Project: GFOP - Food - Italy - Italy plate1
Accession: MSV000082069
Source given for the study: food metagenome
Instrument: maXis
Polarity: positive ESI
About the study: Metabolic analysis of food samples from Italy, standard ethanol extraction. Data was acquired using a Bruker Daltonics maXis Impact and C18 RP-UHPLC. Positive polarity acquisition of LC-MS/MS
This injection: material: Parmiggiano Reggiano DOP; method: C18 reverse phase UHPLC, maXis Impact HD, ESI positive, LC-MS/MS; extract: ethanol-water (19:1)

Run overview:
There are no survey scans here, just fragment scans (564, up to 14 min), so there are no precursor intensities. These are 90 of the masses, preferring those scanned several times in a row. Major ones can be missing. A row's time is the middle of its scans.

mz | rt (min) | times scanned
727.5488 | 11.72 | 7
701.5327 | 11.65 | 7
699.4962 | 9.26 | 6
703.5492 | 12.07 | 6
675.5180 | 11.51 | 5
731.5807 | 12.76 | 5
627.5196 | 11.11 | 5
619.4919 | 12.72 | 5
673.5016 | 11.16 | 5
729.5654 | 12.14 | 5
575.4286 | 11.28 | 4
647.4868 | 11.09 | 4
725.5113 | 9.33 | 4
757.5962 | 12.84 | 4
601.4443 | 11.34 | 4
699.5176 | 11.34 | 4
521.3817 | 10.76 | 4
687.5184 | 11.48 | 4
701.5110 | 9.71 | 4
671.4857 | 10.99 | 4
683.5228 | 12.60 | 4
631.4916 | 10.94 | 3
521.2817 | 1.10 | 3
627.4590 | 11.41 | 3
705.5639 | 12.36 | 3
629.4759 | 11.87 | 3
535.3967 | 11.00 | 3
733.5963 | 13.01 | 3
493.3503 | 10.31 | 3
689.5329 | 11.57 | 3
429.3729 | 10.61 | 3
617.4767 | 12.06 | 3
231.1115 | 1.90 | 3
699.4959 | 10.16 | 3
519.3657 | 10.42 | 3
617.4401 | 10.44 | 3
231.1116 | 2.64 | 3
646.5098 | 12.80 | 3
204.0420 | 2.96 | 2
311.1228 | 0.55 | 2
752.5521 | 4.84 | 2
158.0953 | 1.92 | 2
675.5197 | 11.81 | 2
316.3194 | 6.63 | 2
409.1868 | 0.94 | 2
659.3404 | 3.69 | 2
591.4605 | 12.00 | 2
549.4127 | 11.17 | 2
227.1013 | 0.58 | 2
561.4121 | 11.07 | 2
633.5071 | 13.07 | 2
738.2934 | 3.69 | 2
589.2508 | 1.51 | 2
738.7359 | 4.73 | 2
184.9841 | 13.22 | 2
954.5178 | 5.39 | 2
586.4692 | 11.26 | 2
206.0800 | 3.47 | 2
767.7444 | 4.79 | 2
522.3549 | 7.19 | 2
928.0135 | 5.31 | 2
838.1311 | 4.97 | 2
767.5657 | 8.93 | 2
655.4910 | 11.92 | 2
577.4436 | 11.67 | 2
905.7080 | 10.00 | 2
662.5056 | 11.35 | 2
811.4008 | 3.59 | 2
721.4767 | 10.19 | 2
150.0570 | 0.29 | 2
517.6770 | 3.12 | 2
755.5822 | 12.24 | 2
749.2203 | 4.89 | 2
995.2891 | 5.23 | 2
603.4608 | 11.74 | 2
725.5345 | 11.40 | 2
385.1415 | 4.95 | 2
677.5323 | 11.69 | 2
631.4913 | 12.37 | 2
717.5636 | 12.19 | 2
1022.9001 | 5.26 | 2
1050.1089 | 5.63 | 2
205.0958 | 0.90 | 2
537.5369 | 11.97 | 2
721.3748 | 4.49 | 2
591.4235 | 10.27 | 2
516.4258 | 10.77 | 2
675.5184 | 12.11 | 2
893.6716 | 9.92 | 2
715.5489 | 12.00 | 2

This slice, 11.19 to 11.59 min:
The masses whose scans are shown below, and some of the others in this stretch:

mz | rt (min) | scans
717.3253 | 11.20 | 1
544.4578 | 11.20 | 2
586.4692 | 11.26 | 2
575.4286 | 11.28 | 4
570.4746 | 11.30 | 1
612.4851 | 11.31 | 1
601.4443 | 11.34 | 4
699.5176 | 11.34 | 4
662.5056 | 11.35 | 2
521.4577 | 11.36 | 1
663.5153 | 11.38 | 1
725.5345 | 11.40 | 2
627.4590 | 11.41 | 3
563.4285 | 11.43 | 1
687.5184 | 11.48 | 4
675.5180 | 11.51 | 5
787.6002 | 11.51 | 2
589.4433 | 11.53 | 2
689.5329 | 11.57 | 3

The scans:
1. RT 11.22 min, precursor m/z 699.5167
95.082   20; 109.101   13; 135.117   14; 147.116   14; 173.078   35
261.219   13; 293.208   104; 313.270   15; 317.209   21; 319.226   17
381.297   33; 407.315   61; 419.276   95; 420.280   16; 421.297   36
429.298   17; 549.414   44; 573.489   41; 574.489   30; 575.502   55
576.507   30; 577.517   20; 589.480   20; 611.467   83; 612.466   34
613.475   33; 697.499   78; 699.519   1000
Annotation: Low-mass fragments fit 147.116 C11H15+, 135.117 C10H15+, 109.101 C8H13+. No formula scored well. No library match.

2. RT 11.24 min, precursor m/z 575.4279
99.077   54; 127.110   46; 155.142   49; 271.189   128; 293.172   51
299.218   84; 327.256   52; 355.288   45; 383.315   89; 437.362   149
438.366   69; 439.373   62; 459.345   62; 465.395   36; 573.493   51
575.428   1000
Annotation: Likely formula C33H60O6 ([M+Na]+, ion C33H60NaO6+). (p = 0.94). Class: Glycerolipids.
Assigned peaks: 575.428 = precursor | 459.345 = C27H48NaO4+ | 437.362 = C27H49O4+ | 383.315 = C23H43O4+ | 271.189 = C15H27O4+ | 155.142 = C10H19O+ | 127.110 = C8H15O+

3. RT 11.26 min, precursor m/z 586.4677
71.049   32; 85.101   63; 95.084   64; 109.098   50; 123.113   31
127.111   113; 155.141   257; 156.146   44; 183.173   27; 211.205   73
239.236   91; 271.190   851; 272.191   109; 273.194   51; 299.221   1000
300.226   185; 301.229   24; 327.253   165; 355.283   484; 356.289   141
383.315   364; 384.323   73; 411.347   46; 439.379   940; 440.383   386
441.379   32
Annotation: Low-mass fragments fit 85.101 C6H13+. Candidate ion formulas, none certain: C33H64NO7+ 0.35. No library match.

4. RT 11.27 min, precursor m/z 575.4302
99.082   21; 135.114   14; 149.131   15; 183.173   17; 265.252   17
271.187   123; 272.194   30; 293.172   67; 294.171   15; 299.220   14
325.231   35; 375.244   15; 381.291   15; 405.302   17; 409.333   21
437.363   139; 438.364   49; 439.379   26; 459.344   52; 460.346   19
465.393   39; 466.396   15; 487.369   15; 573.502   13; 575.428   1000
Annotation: Likely formula C33H60O6 ([M+Na]+, ion C33H60NaO6+). (p = 0.92). Class: Glycerolipids. This scan alone may not settle the call.
Assigned peaks: 575.428 = precursor | 487.369 = C29H52NaO4+ (loss of C4H8O2) | 465.393 = C29H53O4+ | 459.344 = C27H48NaO4+ | 437.363 = C27H49O4+ | 381.291 = C21H42NaO4+ | 325.231 = C17H34NaO4+ | 299.220 = C17H31O4+ | 265.252 = C18H33O+ | 183.173 = C12H23O+ | 149.131 = C11H17+

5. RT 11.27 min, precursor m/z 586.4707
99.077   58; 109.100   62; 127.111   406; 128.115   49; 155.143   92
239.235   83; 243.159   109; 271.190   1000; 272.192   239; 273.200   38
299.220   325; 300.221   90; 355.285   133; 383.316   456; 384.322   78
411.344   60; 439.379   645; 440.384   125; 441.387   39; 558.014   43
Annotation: Low-mass fragments fit 155.143 C10H19O+, 109.100 C8H13+. No formula scored well. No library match.

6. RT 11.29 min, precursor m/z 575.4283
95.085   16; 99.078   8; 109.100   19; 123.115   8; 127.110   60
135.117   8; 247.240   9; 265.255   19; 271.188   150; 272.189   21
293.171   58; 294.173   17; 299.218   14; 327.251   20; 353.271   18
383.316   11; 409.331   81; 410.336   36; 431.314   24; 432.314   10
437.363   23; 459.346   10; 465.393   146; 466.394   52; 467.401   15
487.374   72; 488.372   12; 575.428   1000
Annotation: Likely formula C33H60O6 ([M+Na]+, ion C33H60NaO6+). (p = 0.98).
Assigned peaks: 575.428 = precursor | 467.401 = C27H56NaO4+ | 465.393 = C29H53O4+ | 437.363 = C27H49O4+ | 409.331 = C25H45O4+ | 383.316 = C23H43O4+ | 327.251 = C19H35O4+ | 247.240 = C18H31+ | 127.110 = C8H15O+ | 109.100 = C8H13+ | 95.085 = C7H11+

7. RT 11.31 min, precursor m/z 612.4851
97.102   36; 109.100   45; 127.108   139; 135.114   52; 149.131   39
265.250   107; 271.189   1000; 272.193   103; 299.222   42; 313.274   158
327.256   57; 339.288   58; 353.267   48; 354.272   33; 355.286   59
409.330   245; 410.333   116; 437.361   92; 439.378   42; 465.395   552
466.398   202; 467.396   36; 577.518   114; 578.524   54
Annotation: Ion formula probably C35H66NO7+. (p = 0.64).
Assigned peaks: 439.378 = C27H51O4+ | 437.361 = C27H49O4+ | 409.330 = C25H45O4+ | 353.267 = C21H37O4+ | 339.288 = C21H39O3+ | 271.189 = C15H27O4+ | 265.250 = C18H33O+ | 109.100 = C8H13+

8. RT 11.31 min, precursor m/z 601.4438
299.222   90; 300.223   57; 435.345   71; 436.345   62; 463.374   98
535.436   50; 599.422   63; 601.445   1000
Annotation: Ion formula probably C35H62NaO6+.
Assigned peaks: 601.445 = precursor | 535.436 = C33H59O5+ (loss of C2H3NaO) | 435.345 = C27H47O4+ | 299.222 = C17H31O4+

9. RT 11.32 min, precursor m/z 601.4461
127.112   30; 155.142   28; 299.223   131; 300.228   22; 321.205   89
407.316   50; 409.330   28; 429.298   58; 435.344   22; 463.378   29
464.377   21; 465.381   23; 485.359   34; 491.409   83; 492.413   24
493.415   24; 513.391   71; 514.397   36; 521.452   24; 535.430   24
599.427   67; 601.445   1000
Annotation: The ion is C35H62NaO6+. (p = 0.98). Class: Glycerolipids.
Assigned peaks: 601.445 = precursor | 491.409 = C31H55O4+ | 485.359 = C29H50NaO4+ | 463.378 = C29H51O4+ | 429.298 = C25H42NaO4+ | 409.330 = C25H45O4+ | 321.205 = C19H29O4+ | 155.142 = C10H19O+ | 127.112 = C8H15O+

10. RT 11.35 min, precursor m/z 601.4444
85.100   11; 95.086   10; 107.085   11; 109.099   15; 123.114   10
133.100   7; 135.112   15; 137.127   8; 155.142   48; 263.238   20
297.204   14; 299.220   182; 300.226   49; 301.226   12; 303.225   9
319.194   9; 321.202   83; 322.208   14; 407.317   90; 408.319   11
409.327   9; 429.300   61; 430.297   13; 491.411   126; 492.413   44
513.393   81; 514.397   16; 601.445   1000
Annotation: Ion formula probably C35H62NaO6+.
Assigned peaks: 601.445 = precursor | 513.393 = C33H53O4+ | 303.225 = C18H32NaO2+ | 299.220 = C17H31O4+ | 297.204 = C17H29O4+ | 155.142 = C10H19O+ | 107.085 = C8H11+ | 95.086 = C7H11+ | 85.100 = C6H13+

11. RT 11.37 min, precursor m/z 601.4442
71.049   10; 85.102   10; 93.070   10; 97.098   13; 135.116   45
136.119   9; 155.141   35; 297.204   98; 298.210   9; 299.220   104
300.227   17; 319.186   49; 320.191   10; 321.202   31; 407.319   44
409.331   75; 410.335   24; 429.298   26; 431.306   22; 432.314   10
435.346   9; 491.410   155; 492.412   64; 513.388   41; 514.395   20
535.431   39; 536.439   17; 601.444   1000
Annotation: Ion formula probably C35H62NaO6+.
Assigned peaks: 601.444 = precursor | 491.410 = C31H55O4+ | 435.346 = C27H47O4+ | 431.306 = C25H44NaO4+ | 409.331 = C25H45O4+ | 299.220 = C17H31O4+ | 297.204 = C17H29O4+ | 155.141 = C10H19O+ | 135.116 = C10H15+ | 93.070 = C7H9+ | 85.102 = C6H13+ | 71.049 = C4H7O+

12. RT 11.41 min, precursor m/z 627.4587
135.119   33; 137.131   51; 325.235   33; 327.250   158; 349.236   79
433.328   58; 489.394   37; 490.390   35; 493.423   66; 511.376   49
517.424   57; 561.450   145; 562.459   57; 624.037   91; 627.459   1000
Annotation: Likely formula C37H64O6 ([M+Na]+, ion C37H64NaO6+). (p = 0.89). Class: Glycerolipids. This scan alone may not settle the call.
Assigned peaks: 627.459 = precursor | 561.450 = C35H61O5+ (loss of C2H3NaO) | 517.424 = C33H57O4+ | 511.376 = C31H52NaO4+ | 489.394 = C31H53O4+ | 349.236 = C21H33O4+ | 137.131 = C10H17+

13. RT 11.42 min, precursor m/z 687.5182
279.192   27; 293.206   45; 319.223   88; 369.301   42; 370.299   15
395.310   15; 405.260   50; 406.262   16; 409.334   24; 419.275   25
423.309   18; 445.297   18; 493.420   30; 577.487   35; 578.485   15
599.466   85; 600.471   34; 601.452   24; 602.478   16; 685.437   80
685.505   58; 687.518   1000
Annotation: Ion formula probably C40H72NaO7+.
Assigned peaks: 687.518 = precursor | 599.466 = C38H63O5+ | 577.487 = C38H66NaO2+

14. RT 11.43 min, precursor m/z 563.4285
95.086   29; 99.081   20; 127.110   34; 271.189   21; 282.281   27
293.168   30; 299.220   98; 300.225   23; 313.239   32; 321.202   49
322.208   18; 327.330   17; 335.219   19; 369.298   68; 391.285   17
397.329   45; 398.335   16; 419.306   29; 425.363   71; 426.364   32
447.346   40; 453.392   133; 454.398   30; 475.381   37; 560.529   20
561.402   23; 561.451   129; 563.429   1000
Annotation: Ion formula probably C32H60NaO6+.
Assigned peaks: 563.429 = precursor | 453.392 = C28H53O4+ | 425.363 = C26H49O4+ | 419.306 = C24H44NaO4+ | 335.219 = C18H32NaO4+ | 321.202 = C17H30NaO4+ | 293.168 = C15H26NaO4+ | 271.189 = C15H27O4+ | 127.110 = C8H15O+ | 95.086 = C7H11+

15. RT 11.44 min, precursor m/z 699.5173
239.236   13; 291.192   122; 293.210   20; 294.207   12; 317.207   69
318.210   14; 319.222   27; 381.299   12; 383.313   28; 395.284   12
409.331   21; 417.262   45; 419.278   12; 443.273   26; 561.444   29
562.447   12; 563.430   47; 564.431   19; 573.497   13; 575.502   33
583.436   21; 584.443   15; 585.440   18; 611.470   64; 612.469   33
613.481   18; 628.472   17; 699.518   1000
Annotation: No formula scored well. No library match.

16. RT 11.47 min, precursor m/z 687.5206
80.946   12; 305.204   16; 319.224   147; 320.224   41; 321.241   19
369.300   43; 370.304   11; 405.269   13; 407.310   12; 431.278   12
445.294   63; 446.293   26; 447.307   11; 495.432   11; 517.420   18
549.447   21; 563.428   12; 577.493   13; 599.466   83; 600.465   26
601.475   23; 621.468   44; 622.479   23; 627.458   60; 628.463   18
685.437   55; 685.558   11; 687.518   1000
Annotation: Ion formula probably C40H72NaO7+.
Assigned peaks: 687.518 = precursor | 627.458 = C37H64NaO6+ (loss of C3H8O) | 599.466 = C38H63O5+ | 577.493 = C38H66NaO2+ | 369.300 = C22H41O4+ | 321.241 = C20H33O3+ | 305.204 = C17H30NaO3+

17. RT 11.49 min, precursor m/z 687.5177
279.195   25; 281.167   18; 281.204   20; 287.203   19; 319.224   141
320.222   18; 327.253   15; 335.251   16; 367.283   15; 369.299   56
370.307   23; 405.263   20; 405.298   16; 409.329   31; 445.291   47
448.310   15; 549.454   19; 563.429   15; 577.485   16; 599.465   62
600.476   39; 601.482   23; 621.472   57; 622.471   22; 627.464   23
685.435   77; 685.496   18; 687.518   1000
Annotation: Ion formula probably C40H72NaO7+.
Assigned peaks: 687.518 = precursor | 621.472 = C37H65O7+ (loss of C3H7Na) | 601.482 = C38H65O5+ | 563.429 = C34H59O6+ | 445.291 = C25H42NaO5+ | 405.263 = C24H37O5+ | 369.299 = C22H41O4+ | 367.283 = C22H39O4+ | 335.251 = C19H36NaO3+ | 327.253 = C19H35O4+ | 281.204 = C15H30NaO3+ | 279.195 = C17H27O3+

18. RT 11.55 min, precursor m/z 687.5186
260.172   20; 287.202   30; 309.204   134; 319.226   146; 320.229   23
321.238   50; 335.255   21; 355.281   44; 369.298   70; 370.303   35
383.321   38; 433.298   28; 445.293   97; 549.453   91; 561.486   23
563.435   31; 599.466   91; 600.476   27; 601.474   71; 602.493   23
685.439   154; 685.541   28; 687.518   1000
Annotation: Ion formula probably C40H72NaO7+. This scan alone may not settle the call. (p = 0.65).
Assigned peaks: 687.518 = precursor | 599.466 = C38H63O5+ | 561.486 = C36H65O4+ | 445.293 = C25H42NaO5+ | 319.226 = C20H31O3+

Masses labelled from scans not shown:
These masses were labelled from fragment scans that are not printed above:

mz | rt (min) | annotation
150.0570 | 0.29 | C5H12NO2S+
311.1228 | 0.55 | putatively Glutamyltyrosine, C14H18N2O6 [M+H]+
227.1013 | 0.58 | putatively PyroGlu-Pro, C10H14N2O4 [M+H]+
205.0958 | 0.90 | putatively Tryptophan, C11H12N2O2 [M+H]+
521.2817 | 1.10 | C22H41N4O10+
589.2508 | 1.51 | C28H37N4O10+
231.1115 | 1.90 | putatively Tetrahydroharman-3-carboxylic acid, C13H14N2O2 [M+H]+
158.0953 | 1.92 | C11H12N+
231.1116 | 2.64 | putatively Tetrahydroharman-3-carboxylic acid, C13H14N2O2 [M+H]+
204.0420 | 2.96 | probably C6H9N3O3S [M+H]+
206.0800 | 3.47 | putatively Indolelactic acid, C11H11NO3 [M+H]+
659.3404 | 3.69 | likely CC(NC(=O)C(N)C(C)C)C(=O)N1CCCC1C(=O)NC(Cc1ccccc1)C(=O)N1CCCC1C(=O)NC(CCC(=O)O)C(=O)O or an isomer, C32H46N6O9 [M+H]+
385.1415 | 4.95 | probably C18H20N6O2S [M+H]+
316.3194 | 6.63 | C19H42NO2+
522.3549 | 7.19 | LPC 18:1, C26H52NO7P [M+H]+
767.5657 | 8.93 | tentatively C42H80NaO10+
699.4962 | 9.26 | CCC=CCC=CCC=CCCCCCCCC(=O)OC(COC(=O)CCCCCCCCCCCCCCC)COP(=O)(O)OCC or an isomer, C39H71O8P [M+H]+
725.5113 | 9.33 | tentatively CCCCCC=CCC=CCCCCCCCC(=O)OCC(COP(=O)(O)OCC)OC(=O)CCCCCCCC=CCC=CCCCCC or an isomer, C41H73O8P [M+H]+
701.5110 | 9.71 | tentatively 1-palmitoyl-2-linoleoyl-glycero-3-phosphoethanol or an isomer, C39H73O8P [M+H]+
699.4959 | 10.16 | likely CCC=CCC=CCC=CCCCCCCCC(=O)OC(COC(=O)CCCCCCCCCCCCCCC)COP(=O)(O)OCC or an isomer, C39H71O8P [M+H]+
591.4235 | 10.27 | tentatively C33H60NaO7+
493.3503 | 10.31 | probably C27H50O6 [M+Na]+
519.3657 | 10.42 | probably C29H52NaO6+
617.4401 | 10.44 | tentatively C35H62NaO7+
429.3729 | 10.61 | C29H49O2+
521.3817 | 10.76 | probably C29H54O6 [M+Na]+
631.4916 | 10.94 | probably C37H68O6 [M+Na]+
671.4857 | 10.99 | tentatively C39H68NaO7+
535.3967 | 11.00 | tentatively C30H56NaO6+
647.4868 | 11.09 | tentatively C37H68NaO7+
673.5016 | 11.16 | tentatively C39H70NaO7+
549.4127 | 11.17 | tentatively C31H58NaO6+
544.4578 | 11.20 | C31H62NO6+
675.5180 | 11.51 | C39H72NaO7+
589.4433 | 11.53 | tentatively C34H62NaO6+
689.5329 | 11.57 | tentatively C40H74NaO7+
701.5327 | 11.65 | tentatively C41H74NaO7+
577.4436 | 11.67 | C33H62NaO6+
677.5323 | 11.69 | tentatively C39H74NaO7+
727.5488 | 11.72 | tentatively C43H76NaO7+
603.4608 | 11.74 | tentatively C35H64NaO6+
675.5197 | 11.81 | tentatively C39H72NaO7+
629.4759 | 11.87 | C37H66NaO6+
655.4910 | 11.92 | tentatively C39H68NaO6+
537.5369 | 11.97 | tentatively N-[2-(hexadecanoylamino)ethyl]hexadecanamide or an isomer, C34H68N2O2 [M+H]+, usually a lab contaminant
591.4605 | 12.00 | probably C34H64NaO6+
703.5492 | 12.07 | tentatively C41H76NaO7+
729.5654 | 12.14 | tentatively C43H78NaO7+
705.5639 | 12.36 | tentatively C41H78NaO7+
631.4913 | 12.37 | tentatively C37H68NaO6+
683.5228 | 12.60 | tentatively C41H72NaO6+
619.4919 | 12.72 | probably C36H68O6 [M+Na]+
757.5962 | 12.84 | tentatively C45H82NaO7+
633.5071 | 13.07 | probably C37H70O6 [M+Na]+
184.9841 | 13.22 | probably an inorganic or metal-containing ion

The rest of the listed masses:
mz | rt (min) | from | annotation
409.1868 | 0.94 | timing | probably [2M+H]+ of the molecule that gives 205.0958 (putatively Tryptophan)
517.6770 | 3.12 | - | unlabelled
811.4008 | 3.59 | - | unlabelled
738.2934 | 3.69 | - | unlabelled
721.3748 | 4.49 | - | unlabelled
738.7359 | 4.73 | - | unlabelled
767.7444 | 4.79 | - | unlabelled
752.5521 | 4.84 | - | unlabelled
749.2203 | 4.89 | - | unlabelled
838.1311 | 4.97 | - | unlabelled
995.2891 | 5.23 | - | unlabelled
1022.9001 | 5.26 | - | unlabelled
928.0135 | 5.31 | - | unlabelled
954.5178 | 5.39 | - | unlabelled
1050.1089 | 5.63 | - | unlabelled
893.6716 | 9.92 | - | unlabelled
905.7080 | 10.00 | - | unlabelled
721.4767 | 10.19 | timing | probably [M+Na]+ of the molecule that gives 699.4959 (C39H71O8P)
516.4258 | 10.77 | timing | probably [M+NH4]+ of the molecule that gives 521.3817 (C29H54O6)
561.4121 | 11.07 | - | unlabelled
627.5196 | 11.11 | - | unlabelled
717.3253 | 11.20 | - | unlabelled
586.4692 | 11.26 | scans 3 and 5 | unlabelled
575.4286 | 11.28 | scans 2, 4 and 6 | probably C33H60O6 [M+Na]+
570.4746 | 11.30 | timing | probably [M+NH4]+ of the molecule that gives 575.4286 (C33H60O6)
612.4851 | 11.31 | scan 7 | tentatively C35H66NO7+
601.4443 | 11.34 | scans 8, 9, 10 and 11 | tentatively C35H62NaO6+
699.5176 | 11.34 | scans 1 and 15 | unlabelled
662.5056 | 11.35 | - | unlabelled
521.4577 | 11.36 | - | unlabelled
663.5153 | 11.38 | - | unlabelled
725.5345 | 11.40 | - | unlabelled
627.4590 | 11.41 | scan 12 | probably C37H64O6 [M+Na]+
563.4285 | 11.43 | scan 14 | tentatively C32H60NaO6+
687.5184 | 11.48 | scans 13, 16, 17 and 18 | tentatively C40H72NaO7+
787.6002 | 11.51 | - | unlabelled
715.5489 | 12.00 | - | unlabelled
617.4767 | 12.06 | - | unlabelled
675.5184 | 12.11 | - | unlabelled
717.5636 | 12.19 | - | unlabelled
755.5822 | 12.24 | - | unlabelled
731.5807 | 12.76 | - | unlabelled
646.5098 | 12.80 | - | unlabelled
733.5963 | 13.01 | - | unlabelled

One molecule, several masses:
- At 0.90 min, 2 masses probably come from one molecule, putatively Tryptophan (C11H12N2O2): 205.0958 [M+H]+ and 409.1868 [2M+H]+.
- At 10.16 min, 2 masses probably come from one molecule, likely CCC=CCC=CCC=CCCCCCCCC(=O)OC(COC(=O)CCCCCCCCCCCCCCC)COP(=O)(O)OCC or an isomer (C39H71O8P): 699.4959 [M+H]+ and 721.4767 [M+Na]+.
- At 10.76 min, 2 masses probably come from one molecule, C29H54O6: 521.3817 [M+Na]+ and 516.4258 [M+NH4]+.
- At 11.28 min, 2 masses probably come from one molecule, C33H60O6: 575.4286 [M+Na]+ and 570.4746 [M+NH4]+.